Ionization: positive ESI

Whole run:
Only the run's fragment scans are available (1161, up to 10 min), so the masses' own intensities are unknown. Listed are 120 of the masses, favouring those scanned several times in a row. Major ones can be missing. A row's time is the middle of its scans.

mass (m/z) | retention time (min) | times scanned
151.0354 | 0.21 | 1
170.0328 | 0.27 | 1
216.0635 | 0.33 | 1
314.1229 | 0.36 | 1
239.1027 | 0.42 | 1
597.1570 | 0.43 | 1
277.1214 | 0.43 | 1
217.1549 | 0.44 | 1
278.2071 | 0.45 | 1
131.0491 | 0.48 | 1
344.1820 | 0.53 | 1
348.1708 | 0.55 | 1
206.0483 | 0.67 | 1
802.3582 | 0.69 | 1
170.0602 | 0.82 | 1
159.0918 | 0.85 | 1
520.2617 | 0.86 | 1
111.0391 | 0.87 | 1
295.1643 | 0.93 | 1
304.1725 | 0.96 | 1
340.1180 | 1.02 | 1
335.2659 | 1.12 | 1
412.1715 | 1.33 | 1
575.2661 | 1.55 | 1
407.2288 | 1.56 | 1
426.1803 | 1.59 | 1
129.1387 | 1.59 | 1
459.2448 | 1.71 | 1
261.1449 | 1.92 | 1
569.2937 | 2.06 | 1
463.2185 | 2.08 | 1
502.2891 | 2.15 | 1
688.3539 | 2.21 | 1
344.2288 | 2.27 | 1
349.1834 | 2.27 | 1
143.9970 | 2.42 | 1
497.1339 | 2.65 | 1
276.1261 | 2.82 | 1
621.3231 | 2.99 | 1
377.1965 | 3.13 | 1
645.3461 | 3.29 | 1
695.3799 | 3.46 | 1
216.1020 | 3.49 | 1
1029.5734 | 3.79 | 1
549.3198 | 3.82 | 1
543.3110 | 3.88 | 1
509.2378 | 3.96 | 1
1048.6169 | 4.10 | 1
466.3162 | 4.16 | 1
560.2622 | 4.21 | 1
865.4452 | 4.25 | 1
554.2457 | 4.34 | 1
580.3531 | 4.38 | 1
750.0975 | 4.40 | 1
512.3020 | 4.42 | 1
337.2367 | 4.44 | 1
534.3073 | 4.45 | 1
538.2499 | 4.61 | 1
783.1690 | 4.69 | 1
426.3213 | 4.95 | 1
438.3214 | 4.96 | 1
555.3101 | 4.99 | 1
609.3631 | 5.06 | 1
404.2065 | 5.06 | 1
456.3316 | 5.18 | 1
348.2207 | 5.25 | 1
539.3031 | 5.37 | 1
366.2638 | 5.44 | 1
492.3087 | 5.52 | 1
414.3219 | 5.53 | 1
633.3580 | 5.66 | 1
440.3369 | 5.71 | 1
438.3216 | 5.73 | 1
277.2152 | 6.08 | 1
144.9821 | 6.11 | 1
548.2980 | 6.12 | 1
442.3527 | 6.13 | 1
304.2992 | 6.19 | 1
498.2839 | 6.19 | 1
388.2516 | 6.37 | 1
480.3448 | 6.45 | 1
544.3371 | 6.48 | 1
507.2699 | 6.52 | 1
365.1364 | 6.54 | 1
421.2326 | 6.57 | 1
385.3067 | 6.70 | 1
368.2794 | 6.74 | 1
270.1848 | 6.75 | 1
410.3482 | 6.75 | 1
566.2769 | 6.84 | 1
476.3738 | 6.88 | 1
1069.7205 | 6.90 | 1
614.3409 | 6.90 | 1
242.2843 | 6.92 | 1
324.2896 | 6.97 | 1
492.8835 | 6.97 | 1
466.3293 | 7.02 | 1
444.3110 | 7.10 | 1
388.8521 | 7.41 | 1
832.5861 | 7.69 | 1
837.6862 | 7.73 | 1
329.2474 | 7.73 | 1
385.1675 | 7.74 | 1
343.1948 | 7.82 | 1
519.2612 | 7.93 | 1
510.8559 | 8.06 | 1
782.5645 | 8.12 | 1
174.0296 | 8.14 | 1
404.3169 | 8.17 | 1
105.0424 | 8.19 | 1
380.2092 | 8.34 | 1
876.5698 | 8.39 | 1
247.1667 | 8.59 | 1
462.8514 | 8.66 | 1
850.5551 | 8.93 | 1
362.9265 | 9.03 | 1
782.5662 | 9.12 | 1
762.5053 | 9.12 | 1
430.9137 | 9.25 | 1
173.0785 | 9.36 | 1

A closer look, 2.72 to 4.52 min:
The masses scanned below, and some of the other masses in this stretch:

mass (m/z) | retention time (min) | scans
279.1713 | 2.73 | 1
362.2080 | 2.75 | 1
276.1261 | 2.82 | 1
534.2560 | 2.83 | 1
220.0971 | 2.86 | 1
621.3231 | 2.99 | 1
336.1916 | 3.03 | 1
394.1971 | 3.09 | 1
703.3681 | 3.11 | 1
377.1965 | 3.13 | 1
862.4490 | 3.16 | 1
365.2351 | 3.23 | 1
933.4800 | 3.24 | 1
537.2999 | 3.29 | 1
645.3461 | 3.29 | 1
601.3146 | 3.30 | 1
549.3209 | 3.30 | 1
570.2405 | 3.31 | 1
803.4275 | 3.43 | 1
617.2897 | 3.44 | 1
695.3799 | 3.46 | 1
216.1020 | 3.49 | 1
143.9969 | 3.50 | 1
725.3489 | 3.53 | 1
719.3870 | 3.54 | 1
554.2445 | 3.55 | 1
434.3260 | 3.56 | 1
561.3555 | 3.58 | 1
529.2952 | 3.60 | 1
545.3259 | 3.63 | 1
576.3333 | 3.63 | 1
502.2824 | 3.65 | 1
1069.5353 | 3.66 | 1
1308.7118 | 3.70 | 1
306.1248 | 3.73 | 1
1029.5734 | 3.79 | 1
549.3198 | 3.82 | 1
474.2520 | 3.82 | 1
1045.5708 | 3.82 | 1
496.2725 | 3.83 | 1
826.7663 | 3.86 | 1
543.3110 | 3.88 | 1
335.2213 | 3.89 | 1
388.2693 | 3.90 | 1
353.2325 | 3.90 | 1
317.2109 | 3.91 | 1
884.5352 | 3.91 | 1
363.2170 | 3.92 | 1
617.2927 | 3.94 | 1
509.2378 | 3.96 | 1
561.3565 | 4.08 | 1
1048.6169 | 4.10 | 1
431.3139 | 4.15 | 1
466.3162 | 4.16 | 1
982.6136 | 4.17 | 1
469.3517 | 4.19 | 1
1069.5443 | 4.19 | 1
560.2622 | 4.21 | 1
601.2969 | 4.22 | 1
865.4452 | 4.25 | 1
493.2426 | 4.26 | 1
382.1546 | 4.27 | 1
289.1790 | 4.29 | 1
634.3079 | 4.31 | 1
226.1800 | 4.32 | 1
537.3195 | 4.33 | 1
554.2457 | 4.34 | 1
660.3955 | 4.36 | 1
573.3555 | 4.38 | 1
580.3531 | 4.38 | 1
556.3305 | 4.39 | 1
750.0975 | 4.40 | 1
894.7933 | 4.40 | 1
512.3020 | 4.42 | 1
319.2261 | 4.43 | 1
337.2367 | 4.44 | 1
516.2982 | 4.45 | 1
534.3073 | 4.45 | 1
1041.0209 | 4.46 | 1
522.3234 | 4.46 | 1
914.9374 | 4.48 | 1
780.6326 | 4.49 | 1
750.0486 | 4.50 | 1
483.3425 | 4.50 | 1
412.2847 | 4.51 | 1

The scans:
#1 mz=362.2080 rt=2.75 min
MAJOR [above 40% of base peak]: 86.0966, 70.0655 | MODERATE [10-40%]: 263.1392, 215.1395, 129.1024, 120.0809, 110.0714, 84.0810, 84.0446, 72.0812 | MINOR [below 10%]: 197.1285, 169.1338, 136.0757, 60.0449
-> C19H28N3O4+; most likely C19H27N3O4 as [M+H]+. No structure assigned. (p = 0.77).
Candidates for C19H27N3O4 [M+H]+, with the chance of each:
Pro-Phe-Val, CC(C)C(NC(=O)C(Cc1ccccc1)NC(=O)C1CCCN1)C(=O)O, p=9%
Phe-Pro-Val, CC(C)C(NC(=O)C1CCCN1C(=O)C(N)Cc1ccccc1)C(=O)O, p=3%
none of these, p=88%
Peaks:
60.0449 = C2H6NO+
70.0655 = C4H8N+
72.0812 = C4H10N+
84.0446 = C4H6NO+
84.0810 = C5H10N+
86.0966 = C5H12N+
110.0714 = C5H8N3+
120.0809 = C8H10N+
129.1024 = C6H13N2O+
136.0757 = C8H10NO+
169.1338 = C9H17N2O+ loss of C10H11NO3
197.1285 = C10H17N2O2+ loss of C9H11NO2
215.1395 = C10H19N2O3+ loss of C9H9NO
263.1392 = C14H19N2O3+ loss of C5H9NO

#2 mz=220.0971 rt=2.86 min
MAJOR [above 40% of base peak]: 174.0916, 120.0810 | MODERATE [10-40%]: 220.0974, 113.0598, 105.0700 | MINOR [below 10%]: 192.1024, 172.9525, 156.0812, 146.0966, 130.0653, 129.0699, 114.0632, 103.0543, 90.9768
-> The ion is C12H14NO3+. (p = 1.00).
Peaks:
105.0700 = C8H9+ loss of C4H5NO3
113.0598 = C6H9O2+ loss of C6H5NO
120.0810 = C8H10N+ loss of C4H4O3
129.0699 = C10H9+ loss of C2H5NO3
130.0653 = C9H8N+ loss of C3H6O3
146.0966 = C10H12N+ loss of C2H2O3
156.0812 = C11H10N+ loss of CH2O2 + H2O
174.0916 = C11H12NO+ loss of CH2O2
192.1024 = C11H14NO2+ loss of CO
220.0974 = C12H14NO3+ (precursor)

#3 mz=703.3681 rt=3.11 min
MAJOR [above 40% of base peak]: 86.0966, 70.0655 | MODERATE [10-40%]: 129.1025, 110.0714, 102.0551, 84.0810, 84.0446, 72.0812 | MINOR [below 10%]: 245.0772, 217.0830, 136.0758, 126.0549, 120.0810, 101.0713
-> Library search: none. No confident formula. By mass alone: 136.0758 C8H10NO+, 129.1025 C6H13N2O+, 126.0549 C6H8NO2+, 120.0810 C8H10N+, 110.0714 C5H8N3+, 102.0551 C4H8NO2+, 101.0713 C4H9N2O+, 86.0966 C5H12N+, 84.0810 C5H10N+, 84.0446 C4H6NO+, 72.0812 C4H10N+, 70.0655 C4H8N+. Often a marker: 86.0966 (leucine or isoleucine immonium), 84.0810 (lysine or pipecolate immonium), 70.0655 (proline immonium); isomers are possible.

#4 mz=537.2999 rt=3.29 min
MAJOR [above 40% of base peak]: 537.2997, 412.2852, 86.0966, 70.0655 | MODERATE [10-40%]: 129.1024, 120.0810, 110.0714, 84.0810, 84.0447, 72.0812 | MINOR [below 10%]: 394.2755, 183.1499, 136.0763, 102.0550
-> The ion is C28H45N2O6S+. This ion alone may not settle the call. (p = 0.92).
Peaks:
70.0655 = C4H8N+
72.0812 = C4H10N+
84.0447 = C4H6NO+
84.0810 = C5H10N+
86.0966 = C5H12N+
102.0550 = C4H8NO2+
120.0810 = C8H10N+
129.1024 = C6H13N2O+
136.0763 = C8H10NO+
183.1499 = C10H19N2O+
394.2755 = C26H36NO2+
412.2852 = C26H38NO3+ loss of C2H7NO3S
537.2997 = C28H45N2O6S+ (precursor)

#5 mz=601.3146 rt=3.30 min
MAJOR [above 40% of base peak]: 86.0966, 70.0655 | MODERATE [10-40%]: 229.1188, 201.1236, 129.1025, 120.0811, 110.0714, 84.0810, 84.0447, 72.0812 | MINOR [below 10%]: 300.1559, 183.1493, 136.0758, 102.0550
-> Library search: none. Candidate ion formulas, none certain: C21H45N8O12+, score 0.09. By mass alone: 136.0758 C8H10NO+, 129.1025 C6H13N2O+, 120.0811 C8H10N+, 110.0714 C5H8N3+, 102.0550 C4H8NO2+, 86.0966 C5H12N+, 84.0810 C5H10N+, 84.0447 C4H6NO+, 72.0812 C4H10N+, 70.0655 C4H8N+. Often a marker: 86.0966 (leucine or isoleucine immonium), 84.0810 (lysine or pipecolate immonium), 70.0655 (proline immonium); isomers are possible.

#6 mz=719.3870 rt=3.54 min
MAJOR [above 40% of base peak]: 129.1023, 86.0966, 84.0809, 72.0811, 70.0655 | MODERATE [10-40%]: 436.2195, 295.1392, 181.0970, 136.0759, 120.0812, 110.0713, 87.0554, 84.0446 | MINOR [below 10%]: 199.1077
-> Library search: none. No confident formula. By mass alone: 136.0759 C8H10NO+, 129.1023 C6H13N2O+, 120.0812 C8H10N+, 110.0713 C5H8N3+, 87.0554 C3H7N2O+, 86.0966 C5H12N+, 84.0809 C5H10N+, 84.0446 C4H6NO+, 72.0811 C4H10N+, 70.0655 C4H8N+. Often a marker: 136.0759 (tyrosine immonium), 86.0966 (leucine or isoleucine immonium), 84.0809 (lysine or pipecolate immonium); isomers are possible.

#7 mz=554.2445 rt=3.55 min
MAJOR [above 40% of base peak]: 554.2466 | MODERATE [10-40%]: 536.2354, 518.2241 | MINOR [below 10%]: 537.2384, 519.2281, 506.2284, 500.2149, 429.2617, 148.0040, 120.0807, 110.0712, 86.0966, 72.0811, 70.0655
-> Level 4: C27H33FN7O3P | [M+H]+.
Peaks:
70.0655 = C4H8N+
72.0811 = C4H10N+
86.0966 = C5H12N+
110.0712 = C5H8N3+
120.0807 = C8H10N+
554.2466 = C27H34FN7O3P+ (precursor)

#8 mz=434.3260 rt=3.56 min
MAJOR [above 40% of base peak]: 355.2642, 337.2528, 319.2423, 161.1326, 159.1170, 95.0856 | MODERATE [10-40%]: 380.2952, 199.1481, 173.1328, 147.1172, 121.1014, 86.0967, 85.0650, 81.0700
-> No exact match. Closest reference: Thr-bMCA, CC(O)C(NC(=O)CCC(C)C1CCC2C3C(O)C(O)C4CC(O)CCC4(C)C3CCC12C)C(=O)O ([M+H-H2O]+ 492.3320), shifted by -58.0055 (-C2H2O2). 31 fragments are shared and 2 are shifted. Ion formula C26H44NO4+. The formula is firmer than the structure.
Peaks:
81.0700 = C6H9+
95.0856 = C7H11+
121.1014 = C9H13+
147.1172 = C11H15+
159.1170 = C12H15+
161.1326 = C12H17+
173.1328 = C13H17+
199.1481 = C15H19+
319.2423 = C24H31+
337.2528 = C24H33O+
355.2642 = C24H35O2+
380.2952 = C26H38NO+ loss of 3 H2O

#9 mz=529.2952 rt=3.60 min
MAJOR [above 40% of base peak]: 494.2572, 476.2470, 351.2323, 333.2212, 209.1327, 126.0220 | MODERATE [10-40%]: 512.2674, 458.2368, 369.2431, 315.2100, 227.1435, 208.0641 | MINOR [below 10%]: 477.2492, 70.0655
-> C26H45N2O7S+; most likely C26H41NO7S as [M+NH4]+. No structure assigned. (p = 0.96). Class: Steroids and steroid derivatives.
Peaks:
70.0655 = C4H8N+
126.0220 = C2H8NO3S+
208.0641 = C7H14NO4S+
227.1435 = C16H19O+
458.2368 = C26H36NO4S+
476.2470 = C26H38NO5S+ loss of 2 H2O + NH3
494.2572 = C26H40NO6S+ loss of H2O + NH3
512.2674 = C26H42NO7S+ loss of NH3

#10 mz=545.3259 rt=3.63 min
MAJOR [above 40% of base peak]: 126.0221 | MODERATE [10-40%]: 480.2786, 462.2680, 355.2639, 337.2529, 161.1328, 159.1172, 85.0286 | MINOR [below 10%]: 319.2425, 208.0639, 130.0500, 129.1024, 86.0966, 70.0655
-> Ion formula probably C27H49N2O7S+. (p = 0.55).
Peaks:
70.0655 = C4H8N+
85.0286 = C4H5O2+
86.0966 = C5H12N+
126.0221 = C2H8NO3S+
129.1024 = C6H13N2O+
130.0500 = C5H8NO3+
159.1172 = C12H15+
161.1328 = C12H17+
208.0639 = C7H14NO4S+
355.2639 = C24H35O2+
462.2680 = C26H40NO4S+
480.2786 = C26H42NO5S+

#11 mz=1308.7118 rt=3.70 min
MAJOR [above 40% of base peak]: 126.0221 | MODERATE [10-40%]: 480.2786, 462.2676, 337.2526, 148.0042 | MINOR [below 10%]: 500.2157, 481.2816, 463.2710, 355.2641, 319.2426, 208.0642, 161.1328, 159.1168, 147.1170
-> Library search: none. No confident formula. By mass alone: 161.1328 C12H17+, 159.1168 C12H15+.

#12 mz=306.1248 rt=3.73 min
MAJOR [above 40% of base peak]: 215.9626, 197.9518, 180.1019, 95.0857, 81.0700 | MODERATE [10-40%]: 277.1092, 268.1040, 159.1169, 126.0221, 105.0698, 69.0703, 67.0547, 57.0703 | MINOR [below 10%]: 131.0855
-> Ion formula probably C15H17FN3O3+. This scan alone may not settle the call. (p = 0.71).
Candidates for C15H16FN3O3 [M+H]+, with the chance of each:
1-(2-fluorophenyl)-4-[(5-nitrofuran-2-yl)methyl]piperazine, O=[N+]([O-])c1ccc(CN2CCN(c3ccccc3F)CC2)o1, p=34%
1-(4-fluorophenyl)-4-[(5-nitrofuran-2-yl)methyl]piperazine, O=[N+]([O-])c1ccc(CN2CCN(c3ccc(F)cc3)CC2)o1, p=4%
none of these, p=62%
Peaks:
57.0703 = C4H9+
67.0547 = C5H7+
69.0703 = C5H9+
81.0700 = C6H9+
95.0857 = C7H11+
105.0698 = C8H9+
131.0855 = C10H11+ loss of C5H6FN3O3
159.1169 = C12H15+ loss of C3H2FN3O3
180.1019 = C10H14NO2+ loss of C5H3FN2O

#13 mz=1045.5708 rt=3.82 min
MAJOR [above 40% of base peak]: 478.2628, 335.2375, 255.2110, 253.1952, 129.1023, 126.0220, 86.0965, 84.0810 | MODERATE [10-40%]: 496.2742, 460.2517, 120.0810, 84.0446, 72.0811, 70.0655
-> Ion formula probably C52H89N2O15S2+. This ion alone may not settle the call. (p = 0.70).
Peaks:
70.0655 = C4H8N+
72.0811 = C4H10N+
84.0446 = C4H6NO+
84.0810 = C5H10N+
86.0965 = C5H12N+
120.0810 = C8H10N+
126.0220 = C2H8NO3S+
129.1023 = C6H13N2O+
253.1952 = C19H25+
255.2110 = C19H27+
460.2517 = C26H38NO4S+
478.2628 = C26H40NO5S+

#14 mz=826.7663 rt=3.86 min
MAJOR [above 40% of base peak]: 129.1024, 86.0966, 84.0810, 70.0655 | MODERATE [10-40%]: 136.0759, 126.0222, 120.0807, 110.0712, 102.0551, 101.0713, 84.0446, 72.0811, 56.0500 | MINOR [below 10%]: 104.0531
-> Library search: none. No confident formula. By mass alone: 136.0759 C8H10NO+, 129.1024 C6H13N2O+, 120.0807 C8H10N+, 110.0712 C5H8N3+, 102.0551 C4H8NO2+, 101.0713 C4H9N2O+, 86.0966 C5H12N+, 84.0810 C5H10N+, 84.0446 C4H6NO+, 72.0811 C4H10N+, 70.0655 C4H8N+, 56.0500 C3H6N+. Often a marker: 136.0759 (tyrosine immonium), 120.0807 (phenylalanine immonium), 110.0712 (histidine immonium); isomers are possible.

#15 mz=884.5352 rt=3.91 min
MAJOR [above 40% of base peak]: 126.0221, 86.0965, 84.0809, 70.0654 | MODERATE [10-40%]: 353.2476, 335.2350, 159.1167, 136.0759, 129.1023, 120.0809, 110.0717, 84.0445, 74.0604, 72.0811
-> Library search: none. No confident formula. By mass alone: 159.1167 C12H15+, 136.0759 C8H10NO+, 129.1023 C6H13N2O+, 120.0809 C8H10N+, 86.0965 C5H12N+, 84.0809 C5H10N+, 84.0445 C4H6NO+, 74.0604 C3H8NO+, 72.0811 C4H10N+, 70.0654 C4H8N+. Often a marker: 136.0759 (tyrosine immonium), 120.0809 (phenylalanine immonium), 86.0965 (leucine or isoleucine immonium); isomers are possible.

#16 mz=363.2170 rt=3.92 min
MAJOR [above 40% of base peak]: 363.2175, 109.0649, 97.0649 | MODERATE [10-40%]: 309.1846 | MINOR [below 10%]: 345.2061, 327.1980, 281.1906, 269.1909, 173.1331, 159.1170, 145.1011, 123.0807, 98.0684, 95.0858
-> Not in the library, but it fragments like Algestone (CC(=O)C1(O)C(O)CC2C3CC=C4CC(=O)CCC4(C)C3CCC21C) offset by +15.9949 = +O. 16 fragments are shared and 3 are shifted. Ion C21H31O5+, neutral C21H30O5. Suggests an extra oxygen (hydroxylated or oxidized form). The link is tentative.
Peaks:
95.0858 = C7H11+
97.0649 = C6H9O+
109.0649 = C7H9O+
123.0807 = C8H11O+
145.1011 = C11H13+
159.1170 = C12H15+
173.1331 = C13H17+ loss of C8H14O5
269.1909 = C19H25O+ loss of C2H6O4
309.1846 = C21H25O2+ loss of 3 H2O
345.2061 = C21H29O4+ loss of H2O
363.2175 = C21H31O5+ (precursor)

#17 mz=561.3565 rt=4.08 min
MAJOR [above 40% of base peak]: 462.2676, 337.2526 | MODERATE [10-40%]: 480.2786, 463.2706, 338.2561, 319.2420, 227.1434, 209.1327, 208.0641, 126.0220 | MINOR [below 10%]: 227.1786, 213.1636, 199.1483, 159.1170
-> C28H53N2O7S+; most likely C28H49NO7S as [M+NH4]+. No structure assigned. (p = 0.75).
Peaks:
126.0220 = C2H8NO3S+
159.1170 = C12H15+
199.1483 = C15H19+
208.0641 = C7H14NO4S+
213.1636 = C16H21+
227.1434 = C16H19O+
227.1786 = C17H23+
319.2420 = C16H35N2O2S+
337.2526 = C16H37N2O3S+
462.2676 = C26H40NO4S+
480.2786 = C26H42NO5S+

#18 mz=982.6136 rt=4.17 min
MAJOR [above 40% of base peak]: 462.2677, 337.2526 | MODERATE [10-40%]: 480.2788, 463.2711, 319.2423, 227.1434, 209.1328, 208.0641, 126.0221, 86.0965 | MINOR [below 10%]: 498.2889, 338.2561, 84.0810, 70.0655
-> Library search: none. No confident formula. By mass alone: 86.0965 C5H12N+, 84.0810 C5H10N+, 70.0655 C4H8N+.

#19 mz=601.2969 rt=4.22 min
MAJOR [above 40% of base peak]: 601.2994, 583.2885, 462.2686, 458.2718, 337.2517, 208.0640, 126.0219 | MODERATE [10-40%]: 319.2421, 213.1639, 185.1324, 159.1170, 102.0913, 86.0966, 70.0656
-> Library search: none. Candidate ion formulas, none certain: C28H45N2O12+, score 0.75. If C28H45N2O12+: fragments: 583.2885 C28H43N2O11+, 462.2686 C22H40NO9+, 337.2517 C24H33O+, 319.2421 C24H31+, 213.1639 C16H21+, 185.1324 C14H17+, 159.1170 C12H15+, 102.0913 C5H12NO+, 86.0966 C5H12N+, 70.0656 C4H8N+. Neutral losses: H2O to 583.2885.

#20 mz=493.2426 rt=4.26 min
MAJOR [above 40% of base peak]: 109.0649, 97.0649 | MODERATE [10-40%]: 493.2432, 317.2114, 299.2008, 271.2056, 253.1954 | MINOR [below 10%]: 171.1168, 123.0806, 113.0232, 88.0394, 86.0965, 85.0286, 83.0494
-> C26H37O9+; most likely C26H36O9 as [M+H]+. No structure assigned. (p = 0.74).
Candidates for C26H36O9 [M+H]+, with the chance of each:
CC(=O)OCOC(=O)C(O)COC(=O)OC1CCC2C3CCC4=CC(=O)CCC4(C)C3CCC12C, p=23%
CC12CCC(=O)C=C1CCC1C2C(O)CC2(C)C1CCC2(O)C(=O)COC(=O)CCC(O)C(=O)O, p=4%
none of these, p=73%
Peaks:
83.0494 = C5H7O+
85.0286 = C4H5O2+
97.0649 = C6H9O+
109.0649 = C7H9O+
113.0232 = C5H5O3+
123.0806 = C8H11O+
171.1168 = C13H15+
253.1954 = C19H25+
271.2056 = C19H27O+
299.2008 = C20H27O2+ loss of C6H10O7
317.2114 = C20H29O3+ loss of C6H8O6
493.2432 = C26H37O9+ (precursor)

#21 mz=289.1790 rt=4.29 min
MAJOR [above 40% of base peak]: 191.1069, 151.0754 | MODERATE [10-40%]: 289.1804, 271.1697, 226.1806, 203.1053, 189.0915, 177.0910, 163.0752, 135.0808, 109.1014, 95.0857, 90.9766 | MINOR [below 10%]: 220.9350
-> The ion is C18H25O3+. (p = 0.99).
Peaks:
95.0857 = C7H11+ loss of C11H14O3
109.1014 = C8H13+ loss of C10H12O3
135.0808 = C9H11O+ loss of C9H14O2
151.0754 = C9H11O2+ loss of C9H14O
163.0752 = C10H11O2+ loss of C8H14O
177.0910 = C11H13O2+ loss of C7H12O
189.0915 = C12H13O2+ loss of C6H12O
191.1069 = C12H15O2+ loss of C6H10O
271.1697 = C18H23O2+ loss of H2O
289.1804 = C18H25O3+ (precursor)

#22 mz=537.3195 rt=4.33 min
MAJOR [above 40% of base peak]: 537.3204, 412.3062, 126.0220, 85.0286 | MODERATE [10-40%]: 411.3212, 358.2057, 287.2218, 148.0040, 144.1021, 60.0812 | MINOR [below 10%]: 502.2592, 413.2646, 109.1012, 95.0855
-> C25H49N2O8S+; most likely C25H48N2O8S as [M+H]+. No structure assigned. (p = 0.96).
Candidates for C25H48N2O8S [M+H]+, with the chance of each:
C[N+](C)(C)CC(CC(=O)[O-])OC(=O)CCCCCCCCCCCCCCC(=O)NCCS(=O)(=O)O (in silico), p=21%
none of these, p=79%
Peaks:
60.0812 = C3H10N+
85.0286 = C4H5O2+
95.0855 = C7H11+
109.1012 = C8H13+
126.0220 = C2H8NO3S+
144.1021 = C7H14NO2+
287.2218 = C16H31O4+
358.2057 = C18H32NO4S+ loss of C7H17NO4
411.3212 = C23H43N2O4+ loss of C2H6O4S
412.3062 = C23H42NO5+ loss of C2H7NO3S
413.2646 = C21H37N2O6+
537.3204 = C25H49N2O8S+ (precursor)

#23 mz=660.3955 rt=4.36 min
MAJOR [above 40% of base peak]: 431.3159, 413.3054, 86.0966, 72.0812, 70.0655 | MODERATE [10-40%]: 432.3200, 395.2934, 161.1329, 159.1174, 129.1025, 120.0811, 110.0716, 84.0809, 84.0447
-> Ion formula probably C29H54N7O10+. The call may need more than this one scan. (p = 0.69).
Peaks:
70.0655 = C4H8N+
72.0812 = C4H10N+
84.0447 = C4H6NO+
84.0809 = C5H10N+
86.0966 = C5H12N+
110.0716 = C5H8N3+
120.0811 = C8H10N+
129.1025 = C6H13N2O+
159.1174 = C12H15+
161.1329 = C12H17+

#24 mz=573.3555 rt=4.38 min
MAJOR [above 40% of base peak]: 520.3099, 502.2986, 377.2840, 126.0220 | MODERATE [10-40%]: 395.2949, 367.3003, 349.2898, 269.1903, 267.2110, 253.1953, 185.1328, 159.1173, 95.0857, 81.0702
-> C29H53N2O7S+; most likely C29H49NO7S as [M+NH4]+. No structure assigned. (p = 0.94). Class: Steroids and steroid derivatives.
Peaks:
81.0702 = C6H9+
95.0857 = C7H11+
126.0220 = C2H8NO3S+
159.1173 = C12H15+
185.1328 = C14H17+
253.1953 = C19H25+
267.2110 = C20H27+
269.1903 = C19H25O+
367.3003 = C26H39O+
502.2986 = C29H44NO4S+
520.3099 = C29H46NO5S+ loss of 2 H2O + NH3

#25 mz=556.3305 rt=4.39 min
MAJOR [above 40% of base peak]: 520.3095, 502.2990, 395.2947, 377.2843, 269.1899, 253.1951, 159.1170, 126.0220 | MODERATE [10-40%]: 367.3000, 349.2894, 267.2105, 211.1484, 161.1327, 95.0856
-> Elutes with scan 24, and together they fit one molecule, C29H49NO7S, as [M+NH4]+ there and [M+H]+ here. That would make the ion C29H50NO7S+.
Peaks:
95.0856 = C7H11+
126.0220 = C2H8NO3S+
159.1170 = C12H15+
161.1327 = C12H17+
211.1484 = C16H19+
253.1951 = C19H25+
267.2105 = C20H27+
269.1899 = C19H25O+
349.2894 = C26H37+
367.3000 = C26H39O+
377.2843 = C27H37O+
395.2947 = C27H39O2+
502.2990 = C29H44NO4S+ loss of 3 H2O
520.3095 = C29H46NO5S+ loss of 2 H2O

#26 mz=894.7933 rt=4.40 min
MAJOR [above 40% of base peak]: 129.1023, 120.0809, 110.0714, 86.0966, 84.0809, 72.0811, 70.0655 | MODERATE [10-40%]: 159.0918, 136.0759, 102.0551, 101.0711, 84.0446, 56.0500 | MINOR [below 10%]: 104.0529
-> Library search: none. No confident formula. By mass alone: 159.0918 C10H11N2+, 136.0759 C8H10NO+, 129.1023 C6H13N2O+, 120.0809 C8H10N+, 110.0714 C5H8N3+, 102.0551 C4H8NO2+, 101.0711 C4H9N2O+, 86.0966 C5H12N+, 84.0809 C5H10N+, 84.0446 C4H6NO+, 72.0811 C4H10N+, 70.0655 C4H8N+, 56.0500 C3H6N+. Often a marker: 136.0759 (tyrosine immonium), 120.0809 (phenylalanine immonium), 110.0714 (histidine immonium); isomers are possible.

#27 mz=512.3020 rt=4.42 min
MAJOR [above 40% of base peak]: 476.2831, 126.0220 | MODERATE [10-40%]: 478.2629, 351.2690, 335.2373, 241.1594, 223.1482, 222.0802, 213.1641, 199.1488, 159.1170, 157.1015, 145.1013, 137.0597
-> Level 3: related to the [M+H-H2O]+ ion of (((3a,7a,14a)-3,7,14-trihydroxy-24-oxocholan-24-yl)amino)ethanesulfonic acid, CC(CCC(=O)NCCS(=O)(=O)O)C1CCC2(O)C3C(O)CC4CC(O)CCC4(C)C3CCC12C, with +CH2 (+14.0157 Da). (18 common, 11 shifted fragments) Ion formula C27H46NO6S+. The link is tentative.
Peaks:
126.0220 = C2H8NO3S+
145.1013 = C11H13+
157.1015 = C12H13+
159.1170 = C12H15+
199.1488 = C15H19+
213.1641 = C16H21+
222.0802 = C8H16NO4S+
223.1482 = C17H19+
241.1594 = C17H21O+
351.2690 = C25H35O+
476.2831 = C27H42NO4S+ loss of 2 H2O

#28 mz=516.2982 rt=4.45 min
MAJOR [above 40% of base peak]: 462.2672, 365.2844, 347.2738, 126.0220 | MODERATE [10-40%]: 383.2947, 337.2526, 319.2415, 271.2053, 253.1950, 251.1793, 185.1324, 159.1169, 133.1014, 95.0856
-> The ion is C26H46NO7S+. (p = 0.97). Class: Steroids and steroid derivatives.
Peaks:
95.0856 = C7H11+
126.0220 = C2H8NO3S+
133.1014 = C10H13+
159.1169 = C12H15+
185.1324 = C14H17+
251.1793 = C19H23+
253.1950 = C19H25+
271.2053 = C19H27O+
319.2415 = C24H31+
337.2526 = C24H33O+
462.2672 = C26H40NO4S+ loss of 3 H2O

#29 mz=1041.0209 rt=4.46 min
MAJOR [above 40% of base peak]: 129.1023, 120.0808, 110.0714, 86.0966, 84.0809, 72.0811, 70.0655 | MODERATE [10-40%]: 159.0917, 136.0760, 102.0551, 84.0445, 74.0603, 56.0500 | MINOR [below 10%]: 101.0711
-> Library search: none. No confident formula. By mass alone: 159.0917 C10H11N2+, 136.0760 C8H10NO+, 129.1023 C6H13N2O+, 120.0808 C8H10N+, 110.0714 C5H8N3+, 102.0551 C4H8NO2+, 101.0711 C4H9N2O+, 86.0966 C5H12N+, 84.0809 C5H10N+, 84.0445 C4H6NO+, 74.0603 C3H8NO+, 72.0811 C4H10N+, 70.0655 C4H8N+, 56.0500 C3H6N+. Often a marker: 159.0917 (tryptophan immonium), 136.0760 (tyrosine immonium), 120.0808 (phenylalanine immonium); isomers are possible.

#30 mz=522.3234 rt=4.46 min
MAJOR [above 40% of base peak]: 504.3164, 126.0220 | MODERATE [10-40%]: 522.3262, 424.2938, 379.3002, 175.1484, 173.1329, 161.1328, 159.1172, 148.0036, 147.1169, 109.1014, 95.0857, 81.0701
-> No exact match. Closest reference: taurohyocholic acid, CC(CCC(=O)NCCS(=O)(=O)O)C1CCC2C3C(O)C(O)C4CC(O)CCC4(C)C3CCC12C ([M+H-2H2O]+ 480.2778), shifted by +42.0470 (+C3H6). 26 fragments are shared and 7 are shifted. Ion formula C29H48NO5S+. The formula is firmer than the structure.
Peaks:
81.0701 = C6H9+
95.0857 = C7H11+
109.1014 = C8H13+
126.0220 = C2H8NO3S+
147.1169 = C11H15+
159.1172 = C12H15+
161.1328 = C12H17+
173.1329 = C13H17+
175.1484 = C13H19+
379.3002 = C27H39O+
504.3164 = C29H46NO4S+ loss of H2O
522.3262 = C29H48NO5S+ (precursor)

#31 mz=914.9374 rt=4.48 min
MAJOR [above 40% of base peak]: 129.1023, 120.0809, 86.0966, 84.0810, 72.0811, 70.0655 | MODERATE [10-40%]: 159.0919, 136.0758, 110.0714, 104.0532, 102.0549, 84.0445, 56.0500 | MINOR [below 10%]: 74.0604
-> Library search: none. No confident formula. By mass alone: 159.0919 C10H11N2+, 136.0758 C8H10NO+, 129.1023 C6H13N2O+, 120.0809 C8H10N+, 110.0714 C5H8N3+, 102.0549 C4H8NO2+, 86.0966 C5H12N+, 84.0810 C5H10N+, 84.0445 C4H6NO+, 74.0604 C3H8NO+, 72.0811 C4H10N+, 70.0655 C4H8N+, 56.0500 C3H6N+. Often a marker: 159.0919 (tryptophan immonium), 136.0758 (tyrosine immonium), 120.0809 (phenylalanine immonium); isomers are possible.

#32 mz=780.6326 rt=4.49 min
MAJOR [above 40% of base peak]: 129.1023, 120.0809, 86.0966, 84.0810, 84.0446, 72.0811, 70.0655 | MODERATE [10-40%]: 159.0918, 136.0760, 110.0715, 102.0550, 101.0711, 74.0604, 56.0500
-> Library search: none. No confident formula. By mass alone: 159.0918 C10H11N2+, 136.0760 C8H10NO+, 129.1023 C6H13N2O+, 120.0809 C8H10N+, 110.0715 C5H8N3+, 102.0550 C4H8NO2+, 101.0711 C4H9N2O+, 86.0966 C5H12N+, 84.0810 C5H10N+, 84.0446 C4H6NO+, 74.0604 C3H8NO+, 72.0811 C4H10N+, 70.0655 C4H8N+, 56.0500 C3H6N+. Often a marker: 136.0760 (tyrosine immonium), 120.0809 (phenylalanine immonium), 110.0715 (histidine immonium); isomers are possible.

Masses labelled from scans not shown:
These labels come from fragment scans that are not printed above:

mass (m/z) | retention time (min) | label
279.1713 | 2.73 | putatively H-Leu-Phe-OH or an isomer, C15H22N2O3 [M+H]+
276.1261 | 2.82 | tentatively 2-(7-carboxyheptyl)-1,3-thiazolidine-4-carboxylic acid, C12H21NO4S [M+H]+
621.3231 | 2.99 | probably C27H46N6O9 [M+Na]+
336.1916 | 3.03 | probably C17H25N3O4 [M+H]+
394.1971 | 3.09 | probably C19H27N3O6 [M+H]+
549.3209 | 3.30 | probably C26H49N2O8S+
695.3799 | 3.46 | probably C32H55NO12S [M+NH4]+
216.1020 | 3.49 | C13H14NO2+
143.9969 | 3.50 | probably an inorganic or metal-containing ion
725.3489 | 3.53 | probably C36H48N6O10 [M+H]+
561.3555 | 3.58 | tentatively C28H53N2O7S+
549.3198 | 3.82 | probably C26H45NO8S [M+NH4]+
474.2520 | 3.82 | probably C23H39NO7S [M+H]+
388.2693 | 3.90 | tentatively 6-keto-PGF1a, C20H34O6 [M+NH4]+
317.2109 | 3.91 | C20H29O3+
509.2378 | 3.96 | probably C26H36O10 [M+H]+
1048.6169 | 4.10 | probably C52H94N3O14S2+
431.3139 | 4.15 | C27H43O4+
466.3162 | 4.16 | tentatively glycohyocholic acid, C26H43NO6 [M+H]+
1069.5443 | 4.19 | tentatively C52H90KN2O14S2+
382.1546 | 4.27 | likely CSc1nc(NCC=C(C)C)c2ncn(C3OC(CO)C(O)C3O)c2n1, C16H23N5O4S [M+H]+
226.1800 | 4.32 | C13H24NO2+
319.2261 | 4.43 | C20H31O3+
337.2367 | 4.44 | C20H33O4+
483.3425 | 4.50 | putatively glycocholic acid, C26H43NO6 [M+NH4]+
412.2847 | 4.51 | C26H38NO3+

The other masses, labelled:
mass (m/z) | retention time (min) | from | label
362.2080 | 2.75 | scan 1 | probably C19H27N3O4 [M+H]+
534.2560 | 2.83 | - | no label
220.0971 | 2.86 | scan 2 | C12H14NO3+
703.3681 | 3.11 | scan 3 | no label
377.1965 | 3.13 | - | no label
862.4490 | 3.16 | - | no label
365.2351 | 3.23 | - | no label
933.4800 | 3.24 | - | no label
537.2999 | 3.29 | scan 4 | probably C28H45N2O6S+
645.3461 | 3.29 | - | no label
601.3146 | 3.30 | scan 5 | no label
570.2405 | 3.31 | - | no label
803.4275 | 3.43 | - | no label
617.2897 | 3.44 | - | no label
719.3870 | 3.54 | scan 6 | no label
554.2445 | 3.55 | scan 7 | probably C27H33FN7O3P [M+H]+
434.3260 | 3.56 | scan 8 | C26H44NO4+
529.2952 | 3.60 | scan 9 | probably C26H41NO7S [M+NH4]+
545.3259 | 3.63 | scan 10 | tentatively C27H49N2O7S+
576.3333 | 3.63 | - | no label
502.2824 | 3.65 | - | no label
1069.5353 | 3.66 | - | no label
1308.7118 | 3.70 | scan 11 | no label
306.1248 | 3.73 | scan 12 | tentatively C15H17FN3O3+
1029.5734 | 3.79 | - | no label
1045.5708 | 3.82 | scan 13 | tentatively C52H89N2O15S2+
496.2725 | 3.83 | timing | probably [M+H-2H2O]+ of the molecule that gives 549.3198 (C26H45NO8S)
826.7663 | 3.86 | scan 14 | no label
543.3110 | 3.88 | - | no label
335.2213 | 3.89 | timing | probably [M+H-2H2O]+ of the molecule that gives 388.2693 (tentatively 6-keto-PGF1a)
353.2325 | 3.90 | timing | probably [M+H-H2O]+ of the molecule that gives 388.2693 (tentatively 6-keto-PGF1a)
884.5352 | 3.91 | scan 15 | no label
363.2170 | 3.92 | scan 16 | C21H31O5+
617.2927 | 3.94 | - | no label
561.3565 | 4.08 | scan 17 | probably C28H49NO7S [M+NH4]+
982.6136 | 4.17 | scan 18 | no label
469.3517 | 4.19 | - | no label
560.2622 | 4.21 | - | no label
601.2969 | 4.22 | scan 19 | no label
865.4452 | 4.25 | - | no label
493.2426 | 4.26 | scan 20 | probably C26H36O9 [M+H]+
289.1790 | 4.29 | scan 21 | C18H25O3+
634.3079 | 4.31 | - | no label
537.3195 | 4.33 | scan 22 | probably C25H48N2O8S [M+H]+
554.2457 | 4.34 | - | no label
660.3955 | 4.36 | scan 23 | tentatively C29H54N7O10+
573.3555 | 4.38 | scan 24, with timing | probably [M+NH4]+ of the molecule that gives 556.3305 (C29H49NO7S)
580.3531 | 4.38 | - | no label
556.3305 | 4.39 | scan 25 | probably C29H49NO7S [M+H]+
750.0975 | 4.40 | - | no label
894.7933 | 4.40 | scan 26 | no label
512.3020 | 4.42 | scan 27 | C27H46NO6S+
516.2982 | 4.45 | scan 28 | C26H46NO7S+
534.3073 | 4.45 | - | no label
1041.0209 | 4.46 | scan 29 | no label
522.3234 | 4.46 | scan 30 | C29H48NO5S+
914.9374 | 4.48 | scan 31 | no label
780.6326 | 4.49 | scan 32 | no label
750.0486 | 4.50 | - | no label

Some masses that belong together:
- At 3.82 min, 2 masses probably come from one molecule, C26H45NO8S: 549.3198 [M+NH4]+ and 496.2725 [M+H-2H2O]+.
- At 3.90 min, 3 masses probably come from one molecule, tentatively 6-keto-PGF1a (C20H34O6): 388.2693 [M+NH4]+, 353.2325 [M+H-H2O]+ and 335.2213 [M+H-2H2O]+.
- At 4.39 min, 2 masses probably come from one molecule, C29H49NO7S: 556.3305 [M+H]+ and 573.3555 [M+NH4]+.